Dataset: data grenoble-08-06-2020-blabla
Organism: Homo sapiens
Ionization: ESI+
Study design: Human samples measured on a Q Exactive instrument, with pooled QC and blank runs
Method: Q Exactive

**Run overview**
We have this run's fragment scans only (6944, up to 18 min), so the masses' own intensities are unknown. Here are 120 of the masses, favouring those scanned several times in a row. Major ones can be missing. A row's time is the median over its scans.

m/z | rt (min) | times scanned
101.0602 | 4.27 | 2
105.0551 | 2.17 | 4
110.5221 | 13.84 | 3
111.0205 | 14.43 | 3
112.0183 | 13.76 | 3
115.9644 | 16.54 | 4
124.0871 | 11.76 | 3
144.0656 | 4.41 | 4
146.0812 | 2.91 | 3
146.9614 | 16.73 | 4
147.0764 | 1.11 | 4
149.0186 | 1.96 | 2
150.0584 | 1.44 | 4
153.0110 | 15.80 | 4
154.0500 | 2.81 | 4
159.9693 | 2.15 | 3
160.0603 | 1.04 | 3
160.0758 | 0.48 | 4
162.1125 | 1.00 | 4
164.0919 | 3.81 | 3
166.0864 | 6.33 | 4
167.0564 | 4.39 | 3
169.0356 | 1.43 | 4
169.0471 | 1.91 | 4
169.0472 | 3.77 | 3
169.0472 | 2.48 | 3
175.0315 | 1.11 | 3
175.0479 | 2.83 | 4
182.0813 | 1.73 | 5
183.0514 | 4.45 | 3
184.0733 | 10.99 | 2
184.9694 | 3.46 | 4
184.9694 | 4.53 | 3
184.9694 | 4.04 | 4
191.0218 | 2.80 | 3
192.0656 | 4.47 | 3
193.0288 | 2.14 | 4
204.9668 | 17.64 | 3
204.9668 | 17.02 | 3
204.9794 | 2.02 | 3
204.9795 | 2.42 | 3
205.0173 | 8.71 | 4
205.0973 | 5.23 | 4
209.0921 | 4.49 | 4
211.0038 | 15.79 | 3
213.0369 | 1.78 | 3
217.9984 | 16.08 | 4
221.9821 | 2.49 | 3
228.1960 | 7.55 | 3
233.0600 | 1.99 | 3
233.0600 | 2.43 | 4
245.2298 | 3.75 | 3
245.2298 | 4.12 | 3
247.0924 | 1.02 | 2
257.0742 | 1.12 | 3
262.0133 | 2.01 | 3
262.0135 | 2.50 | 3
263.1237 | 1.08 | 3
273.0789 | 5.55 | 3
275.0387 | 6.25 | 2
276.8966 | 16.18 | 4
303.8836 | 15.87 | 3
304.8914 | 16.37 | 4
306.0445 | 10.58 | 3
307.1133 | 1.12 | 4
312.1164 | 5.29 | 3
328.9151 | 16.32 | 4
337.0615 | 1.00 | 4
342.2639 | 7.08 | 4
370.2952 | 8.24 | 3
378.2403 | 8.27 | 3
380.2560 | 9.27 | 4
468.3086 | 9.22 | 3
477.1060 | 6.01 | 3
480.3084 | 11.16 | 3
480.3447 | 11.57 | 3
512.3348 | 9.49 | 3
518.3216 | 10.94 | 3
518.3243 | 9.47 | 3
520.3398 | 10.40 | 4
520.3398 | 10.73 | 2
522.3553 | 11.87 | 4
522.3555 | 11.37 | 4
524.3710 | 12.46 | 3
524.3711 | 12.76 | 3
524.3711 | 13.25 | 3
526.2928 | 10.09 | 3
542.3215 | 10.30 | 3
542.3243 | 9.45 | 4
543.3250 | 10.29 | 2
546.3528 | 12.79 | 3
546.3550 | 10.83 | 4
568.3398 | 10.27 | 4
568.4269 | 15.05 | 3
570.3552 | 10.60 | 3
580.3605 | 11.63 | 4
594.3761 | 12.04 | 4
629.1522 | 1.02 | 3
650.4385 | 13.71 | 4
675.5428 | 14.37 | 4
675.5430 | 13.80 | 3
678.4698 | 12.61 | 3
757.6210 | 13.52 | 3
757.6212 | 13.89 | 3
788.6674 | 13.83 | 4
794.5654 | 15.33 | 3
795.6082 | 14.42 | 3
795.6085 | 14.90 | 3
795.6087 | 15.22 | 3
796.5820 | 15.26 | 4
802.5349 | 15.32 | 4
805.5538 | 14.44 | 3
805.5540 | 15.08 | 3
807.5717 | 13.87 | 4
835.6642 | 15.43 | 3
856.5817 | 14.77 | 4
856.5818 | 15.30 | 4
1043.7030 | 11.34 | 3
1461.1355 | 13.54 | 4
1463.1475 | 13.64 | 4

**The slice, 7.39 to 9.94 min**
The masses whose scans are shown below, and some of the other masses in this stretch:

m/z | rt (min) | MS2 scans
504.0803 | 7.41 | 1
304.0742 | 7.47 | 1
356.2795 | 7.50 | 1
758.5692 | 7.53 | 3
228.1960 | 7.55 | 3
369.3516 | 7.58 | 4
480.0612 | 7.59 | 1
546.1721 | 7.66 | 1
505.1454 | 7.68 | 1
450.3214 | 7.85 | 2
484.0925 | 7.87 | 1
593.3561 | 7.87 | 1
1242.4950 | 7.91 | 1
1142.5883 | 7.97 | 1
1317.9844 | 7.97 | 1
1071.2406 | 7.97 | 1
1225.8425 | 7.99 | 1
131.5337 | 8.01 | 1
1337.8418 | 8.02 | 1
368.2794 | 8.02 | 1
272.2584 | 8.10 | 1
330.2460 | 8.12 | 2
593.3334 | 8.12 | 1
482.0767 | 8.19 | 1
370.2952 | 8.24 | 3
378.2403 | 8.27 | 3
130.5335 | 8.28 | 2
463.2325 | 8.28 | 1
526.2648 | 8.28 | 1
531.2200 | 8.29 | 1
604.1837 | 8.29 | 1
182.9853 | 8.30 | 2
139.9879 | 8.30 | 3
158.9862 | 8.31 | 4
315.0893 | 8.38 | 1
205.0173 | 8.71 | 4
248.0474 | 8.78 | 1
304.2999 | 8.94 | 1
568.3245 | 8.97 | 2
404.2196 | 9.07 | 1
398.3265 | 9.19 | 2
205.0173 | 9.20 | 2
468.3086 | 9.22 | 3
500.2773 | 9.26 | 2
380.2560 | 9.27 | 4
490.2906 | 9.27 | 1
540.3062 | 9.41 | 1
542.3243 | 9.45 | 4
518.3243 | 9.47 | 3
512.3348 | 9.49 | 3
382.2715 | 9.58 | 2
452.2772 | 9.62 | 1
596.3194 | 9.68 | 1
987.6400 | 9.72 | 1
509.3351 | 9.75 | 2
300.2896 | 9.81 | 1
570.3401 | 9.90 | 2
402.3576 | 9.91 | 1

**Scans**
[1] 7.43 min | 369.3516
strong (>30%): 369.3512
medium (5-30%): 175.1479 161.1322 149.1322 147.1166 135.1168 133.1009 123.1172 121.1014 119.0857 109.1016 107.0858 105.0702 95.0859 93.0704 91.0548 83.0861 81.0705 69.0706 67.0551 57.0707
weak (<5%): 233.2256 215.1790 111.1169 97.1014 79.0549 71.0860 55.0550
The ion is C27H45+.
Chance of each structure: Cholestan-3-One, CC(C)CCCC(C)C1CCC2C3CCC4CC(=O)CCC4(C)C3CCC12C as [M+H-H2O]+ (18%); 5-beta-cholestan-3-beta,6-beta-diol, CC(C)CCCC(C)C1CCC2C3CC(O)C4CC(O)CCC4(C)C3CCC12C as [M+H-2H2O]+ (7%); 5beta-cholestane-3alpha,7alpha-diol, CC(C)CCCC(C)C1CCC2C3C(O)CC4CC(O)CCC4(C)C3CCC12C as [M+H-2H2O]+ (6%); 5alpha-Hydroxycholesterol, CC(C)CCCC(C)C1CCC2C3CCC4(O)CC(O)CCC4(C)C3CCC12C as [M+H-2H2O]+ (6%); CC(C)CCCC(C)C1CCC2C3CCC4CC(O)CC(O)C4(C)C3CCC12C as [M+H-2H2O]+ (5%); not listed (58%)
Peaks: 369.3512 precursor; 175.1479 C13H19+; 161.1322 C12H17+; 149.1322 C11H17+; 147.1166 C11H15+; 135.1168 C10H15+; 133.1009 C10H13+; 123.1172 C9H15+; 121.1014 C9H13+; 119.0857 C9H11+; 111.1169 C8H15+; 109.1016 C8H13+; 107.0858 C8H11+; 105.0702 C8H9+; 97.1014 C7H13+; 95.0859 C7H11+; 93.0704 C7H9+; 91.0548 C7H7+; 83.0861 C6H11+; 81.0705 C6H9+; 79.0549 C6H7+; 71.0860 C5H11+; 69.0706 C5H9+; 67.0551 C5H7+; 57.0707 C4H9+; 55.0550 C4H7+

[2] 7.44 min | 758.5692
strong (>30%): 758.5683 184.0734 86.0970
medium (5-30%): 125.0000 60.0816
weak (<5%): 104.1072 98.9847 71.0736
phosphatidylcholine; PC 34:2; C42H80NO8P; [M+H]+.
Peaks: 758.5683 precursor; 184.0734 C5H15NO4P+; 125.0000 C2H6O4P+; 86.0970 C5H12N+; 60.0816 C3H10N+

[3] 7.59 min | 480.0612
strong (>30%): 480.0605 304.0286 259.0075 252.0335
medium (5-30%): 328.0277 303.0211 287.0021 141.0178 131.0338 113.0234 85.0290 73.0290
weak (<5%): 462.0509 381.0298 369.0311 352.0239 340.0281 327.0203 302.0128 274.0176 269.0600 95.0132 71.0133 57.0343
Low-mass fragments fit 113.0234 C5H5O3+, 85.0290 C4H5O2+, 73.0290 C3H5O2+.

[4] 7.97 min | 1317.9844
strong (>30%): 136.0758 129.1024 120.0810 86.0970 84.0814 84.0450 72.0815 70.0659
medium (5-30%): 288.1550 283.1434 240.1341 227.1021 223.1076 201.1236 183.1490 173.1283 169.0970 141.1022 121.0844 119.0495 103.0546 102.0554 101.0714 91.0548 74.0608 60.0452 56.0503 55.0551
Low-mass fragments fit 141.1022 C7H13N2O+, 136.0758 C8H10NO+, 129.1024 C6H13N2O+, 120.0810 C8H10N+, 103.0546 C8H7+, 102.0554 C4H8NO2+, 101.0714 C4H9N2O+, 91.0548 C7H7+, 86.0970 C5H12N+, 84.0814 C5H10N+, 84.0450 C4H6NO+, 74.0608 C3H8NO+, 72.0815 C4H10N+, 70.0659 C4H8N+. Often a marker: 136.0758 (tyrosine immonium), 120.0810 (phenylalanine immonium), 86.0970 (leucine or isoleucine immonium); isomers are possible.

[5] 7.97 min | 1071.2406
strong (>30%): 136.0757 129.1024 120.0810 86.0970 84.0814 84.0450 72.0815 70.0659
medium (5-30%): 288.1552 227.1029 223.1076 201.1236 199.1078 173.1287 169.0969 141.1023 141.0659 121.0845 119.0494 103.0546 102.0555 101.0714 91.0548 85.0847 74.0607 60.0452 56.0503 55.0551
Low-mass fragments fit 173.1287 C8H17N2O2+, 141.1023 C7H13N2O+, 141.0659 C6H9N2O2+, 136.0757 C8H10NO+, 129.1024 C6H13N2O+, 120.0810 C8H10N+, 103.0546 C8H7+, 102.0555 C4H8NO2+, 101.0714 C4H9N2O+, 91.0548 C7H7+, 86.0970 C5H12N+, 84.0814 C5H10N+, 84.0450 C4H6NO+, 74.0607 C3H8NO+, 72.0815 C4H10N+, 70.0659 C4H8N+. Often a marker: 136.0757 (tyrosine immonium), 120.0810 (phenylalanine immonium), 91.0548 (benzyl or tropylium); isomers are possible.

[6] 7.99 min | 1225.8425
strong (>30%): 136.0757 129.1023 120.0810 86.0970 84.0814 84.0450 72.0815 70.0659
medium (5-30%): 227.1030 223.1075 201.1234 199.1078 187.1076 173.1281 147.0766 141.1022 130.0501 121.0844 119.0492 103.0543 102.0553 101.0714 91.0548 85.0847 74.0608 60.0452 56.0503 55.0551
Low-mass fragments fit 147.0766 C5H11N2O3+, 136.0757 C8H10NO+, 130.0501 C5H8NO3+, 129.1023 C6H13N2O+, 120.0810 C8H10N+, 103.0543 C8H7+, 102.0553 C4H8NO2+, 101.0714 C4H9N2O+, 91.0548 C7H7+, 86.0970 C5H12N+, 84.0814 C5H10N+, 84.0450 C4H6NO+, 74.0608 C3H8NO+, 72.0815 C4H10N+, 70.0659 C4H8N+. Often a marker: 136.0757 (tyrosine immonium), 120.0810 (phenylalanine immonium), 91.0548 (benzyl or tropylium); isomers are possible.

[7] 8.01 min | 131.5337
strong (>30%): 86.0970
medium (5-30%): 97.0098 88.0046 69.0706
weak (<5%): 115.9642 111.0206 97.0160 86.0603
Unassigned.

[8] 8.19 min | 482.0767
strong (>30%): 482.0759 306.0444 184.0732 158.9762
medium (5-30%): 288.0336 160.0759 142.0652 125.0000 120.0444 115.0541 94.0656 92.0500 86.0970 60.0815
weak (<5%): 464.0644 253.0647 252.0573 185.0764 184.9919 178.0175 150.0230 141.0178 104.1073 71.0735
Low-mass fragments fit 160.0759 C10H10NO+, 142.0652 C10H8N+, 120.0444 C7H6NO+, 115.0541 C9H7+, 94.0656 C6H8N+, 92.0500 C6H6N+, 86.0970 C5H12N+, 60.0815 C3H10N+.

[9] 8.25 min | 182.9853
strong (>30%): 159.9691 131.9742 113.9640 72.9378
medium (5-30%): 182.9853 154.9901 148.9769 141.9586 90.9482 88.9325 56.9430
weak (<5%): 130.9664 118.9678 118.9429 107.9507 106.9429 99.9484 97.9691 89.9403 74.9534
Reads as inorganic or metal-containing ion.

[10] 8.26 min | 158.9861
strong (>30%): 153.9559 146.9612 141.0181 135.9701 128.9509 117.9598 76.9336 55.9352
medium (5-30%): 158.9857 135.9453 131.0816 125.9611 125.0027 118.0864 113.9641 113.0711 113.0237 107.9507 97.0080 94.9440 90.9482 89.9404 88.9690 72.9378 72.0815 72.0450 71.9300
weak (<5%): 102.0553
Reads as inorganic or metal-containing ion.

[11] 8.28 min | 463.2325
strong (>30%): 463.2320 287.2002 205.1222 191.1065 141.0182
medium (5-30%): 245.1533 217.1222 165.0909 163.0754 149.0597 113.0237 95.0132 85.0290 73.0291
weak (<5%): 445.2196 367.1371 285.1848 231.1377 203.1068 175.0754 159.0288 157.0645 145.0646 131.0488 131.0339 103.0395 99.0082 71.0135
The ion is C25H35O8+.
Peaks: 463.2320 precursor; 217.1222 C14H17O2+; 205.1222 C13H17O2+; 203.1068 C13H15O2+; 191.1065 C12H15O2+; 175.0754 C11H11O2+; 165.0909 C10H13O2+; 163.0754 C10H11O2+; 159.0288 C6H7O5+; 157.0645 C11H9O+; 149.0597 C9H9O2+; 141.0182 C6H5O4+; 131.0488 C9H7O+; 131.0339 C5H7O4+; 113.0237 C5H5O3+; 103.0395 C4H7O3+; 99.0082 C4H3O3+; 95.0132 C5H3O2+; 85.0290 C4H5O2+; 73.0291 C3H5O2+; 71.0135 C3H3O2+

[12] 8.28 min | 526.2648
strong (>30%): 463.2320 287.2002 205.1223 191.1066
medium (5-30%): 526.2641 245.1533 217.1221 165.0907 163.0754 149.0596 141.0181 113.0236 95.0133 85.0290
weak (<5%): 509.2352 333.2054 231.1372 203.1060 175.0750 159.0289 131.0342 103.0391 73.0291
Likely formula C26H36O10 ([M+NH4]+, ion C26H40NO10+).

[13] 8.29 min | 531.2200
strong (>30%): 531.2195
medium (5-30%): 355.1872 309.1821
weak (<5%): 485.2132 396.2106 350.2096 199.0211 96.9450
Appears at about the same time as scan 12, and together they fit one molecule, C26H36O10, as [M+NH4]+ there and [M+Na]+ here. The ion is then C26H36NaO10+.

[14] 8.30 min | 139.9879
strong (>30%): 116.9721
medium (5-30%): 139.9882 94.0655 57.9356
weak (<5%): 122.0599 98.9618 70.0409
Reads as inorganic or metal-containing ion.

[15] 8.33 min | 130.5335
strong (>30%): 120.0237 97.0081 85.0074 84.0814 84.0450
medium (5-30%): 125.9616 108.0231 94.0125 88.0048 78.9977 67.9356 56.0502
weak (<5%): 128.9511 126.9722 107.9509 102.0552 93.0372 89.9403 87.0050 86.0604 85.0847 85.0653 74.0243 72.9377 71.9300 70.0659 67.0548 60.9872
Unknown.

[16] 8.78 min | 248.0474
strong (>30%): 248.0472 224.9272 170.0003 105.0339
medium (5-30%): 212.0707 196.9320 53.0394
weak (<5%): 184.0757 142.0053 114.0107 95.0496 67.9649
Likely formula C13H10ClNO2 ([M+H]+, ion C13H11ClNO2+).
Peaks: 248.0472 precursor; 212.0707 C13H10NO2+; 170.0003 C7H5ClNO2+; 142.0053 C6H5ClNO+; 105.0339 C7H5O+; 53.0394 C4H5+

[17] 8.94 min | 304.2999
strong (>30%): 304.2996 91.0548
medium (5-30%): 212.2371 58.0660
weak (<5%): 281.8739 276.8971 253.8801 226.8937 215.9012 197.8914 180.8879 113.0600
[M]+ of C21H38N: Benzododecinium, CCCCCCCCCCCC[N+](C)(C)Cc1ccccc1, or an isomer much like it.
Peaks: 304.2996 precursor; 212.2371 C14H30N+; 91.0548 C7H7+; 58.0660 C3H8N+

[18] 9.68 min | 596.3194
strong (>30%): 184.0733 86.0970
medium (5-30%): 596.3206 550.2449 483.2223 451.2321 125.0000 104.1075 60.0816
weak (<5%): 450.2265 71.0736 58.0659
Tentative formulas, best first: C32H47NNaO8+ 0.27. Low-mass fragments fit 104.1075 C5H14NO+, 86.0970 C5H12N+.

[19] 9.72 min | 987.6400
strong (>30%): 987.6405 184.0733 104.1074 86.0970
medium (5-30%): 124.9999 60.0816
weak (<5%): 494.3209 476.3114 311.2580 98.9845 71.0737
Ion formula probably C48H97N2O14P2+.
Peaks: 987.6405 precursor; 184.0733 C5H15NO4P+; 124.9999 C2H6O4P+; 104.1074 C5H14NO+; 86.0970 C5H12N+; 60.0816 C3H10N+

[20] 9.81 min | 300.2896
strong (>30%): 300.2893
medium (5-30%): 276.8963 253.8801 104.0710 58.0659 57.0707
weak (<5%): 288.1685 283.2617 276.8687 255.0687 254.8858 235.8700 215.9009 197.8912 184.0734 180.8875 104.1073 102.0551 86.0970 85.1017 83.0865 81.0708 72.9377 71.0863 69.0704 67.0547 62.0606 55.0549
The ion is C18H38NO2+.
Chance of each structure: laurcetium, CCCCCCCCCCCC[N+](C)(C)CC(=O)OCC as [M]+ (6%); carboxymethyl-dimethyl-tetradecylazanium, CCCCCCCCCCCCCC[N+](C)(C)CC(=O)O as [M+H]+ (4%); not listed (90%)
Peaks: 300.2893 precursor; 104.1073 C5H14NO+; 104.0710 C4H10NO2+; 85.1017 C6H13+; 71.0863 C5H11+; 67.0547 C5H7+; 58.0659 C3H8N+; 57.0707 C4H9+

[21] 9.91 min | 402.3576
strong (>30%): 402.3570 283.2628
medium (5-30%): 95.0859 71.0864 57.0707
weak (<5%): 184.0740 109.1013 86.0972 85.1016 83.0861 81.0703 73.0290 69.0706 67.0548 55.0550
The ion is C23H48NO4+.

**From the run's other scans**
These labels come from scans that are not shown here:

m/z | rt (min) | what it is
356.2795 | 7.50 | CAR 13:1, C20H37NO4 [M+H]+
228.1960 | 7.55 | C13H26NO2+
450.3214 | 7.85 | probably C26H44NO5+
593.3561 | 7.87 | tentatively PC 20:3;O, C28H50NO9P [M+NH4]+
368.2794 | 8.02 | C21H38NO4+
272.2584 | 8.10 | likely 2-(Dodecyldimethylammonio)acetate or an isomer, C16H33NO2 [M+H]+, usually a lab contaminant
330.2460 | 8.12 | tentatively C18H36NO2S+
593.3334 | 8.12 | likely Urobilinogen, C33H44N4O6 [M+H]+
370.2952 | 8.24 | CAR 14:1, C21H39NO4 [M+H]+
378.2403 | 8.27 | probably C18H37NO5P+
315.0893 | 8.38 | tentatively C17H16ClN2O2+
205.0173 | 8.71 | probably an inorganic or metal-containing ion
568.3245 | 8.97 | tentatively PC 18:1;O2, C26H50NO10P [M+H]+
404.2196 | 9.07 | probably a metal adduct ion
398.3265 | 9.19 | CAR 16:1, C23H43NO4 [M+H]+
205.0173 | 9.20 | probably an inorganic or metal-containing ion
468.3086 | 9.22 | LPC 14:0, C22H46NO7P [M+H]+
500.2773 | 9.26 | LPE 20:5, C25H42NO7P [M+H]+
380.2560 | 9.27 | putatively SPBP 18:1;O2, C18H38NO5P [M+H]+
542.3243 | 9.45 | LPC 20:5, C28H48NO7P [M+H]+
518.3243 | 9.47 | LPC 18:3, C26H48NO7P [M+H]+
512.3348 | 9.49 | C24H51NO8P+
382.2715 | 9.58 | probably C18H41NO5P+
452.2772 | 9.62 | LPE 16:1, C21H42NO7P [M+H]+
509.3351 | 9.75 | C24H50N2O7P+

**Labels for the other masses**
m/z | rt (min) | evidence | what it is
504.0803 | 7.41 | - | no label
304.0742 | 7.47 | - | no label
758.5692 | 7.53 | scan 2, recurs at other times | PC 34:2, C42H80NO8P [M+H]+ (perhaps background, or a peak's tail)
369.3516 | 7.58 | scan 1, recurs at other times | C27H45+ (perhaps background, or a peak's tail)
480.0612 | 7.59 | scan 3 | no label
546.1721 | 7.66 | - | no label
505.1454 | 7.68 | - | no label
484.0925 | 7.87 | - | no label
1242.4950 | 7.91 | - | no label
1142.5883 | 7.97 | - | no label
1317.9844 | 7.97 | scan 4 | no label
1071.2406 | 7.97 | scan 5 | no label
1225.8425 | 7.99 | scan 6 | no label
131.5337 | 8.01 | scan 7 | no label
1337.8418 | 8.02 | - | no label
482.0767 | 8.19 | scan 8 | no label
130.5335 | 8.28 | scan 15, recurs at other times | no label (perhaps background, or a peak's tail)
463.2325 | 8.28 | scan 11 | C25H35O8+
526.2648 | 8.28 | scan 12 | probably C26H36O10 [M+NH4]+
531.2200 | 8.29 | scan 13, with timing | probably [M+Na]+ of the molecule that gives 526.2648 (C26H36O10)
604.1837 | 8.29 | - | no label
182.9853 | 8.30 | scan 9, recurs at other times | probably an inorganic or metal-containing ion (perhaps background, or a peak's tail)
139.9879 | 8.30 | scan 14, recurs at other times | probably an inorganic or metal-containing ion (perhaps background, or a peak's tail)
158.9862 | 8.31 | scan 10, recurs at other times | probably an inorganic or metal-containing ion (perhaps background, or a peak's tail)
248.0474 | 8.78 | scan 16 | probably C13H10ClNO2 [M+H]+
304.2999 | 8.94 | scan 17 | Benzododecinium or an isomer, C21H38N [M]+, usually a lab contaminant
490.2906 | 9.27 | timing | probably [M+Na]+ of the molecule that gives 468.3086 (LPC 14:0)
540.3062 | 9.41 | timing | probably [M+Na]+ of the molecule that gives 518.3243 (LPC 18:3)
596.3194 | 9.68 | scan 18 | no label
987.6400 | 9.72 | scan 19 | tentatively C48H97N2O14P2+
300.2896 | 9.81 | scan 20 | C18H38NO2+
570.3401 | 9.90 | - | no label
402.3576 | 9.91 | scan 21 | probably C23H48NO4+

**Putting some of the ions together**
- At 8.28 min, 2 masses probably come from one molecule, C26H36O10: 526.2648 [M+NH4]+ and 531.2200 [M+Na]+.
- At 9.22 min, 2 masses probably come from one molecule, LPC 14:0 (C22H46NO7P): 468.3086 [M+H]+ and 490.2906 [M+Na]+.
- At 9.47 min, 2 masses probably come from one molecule, LPC 18:3 (C26H48NO7P): 518.3243 [M+H]+ and 540.3062 [M+Na]+.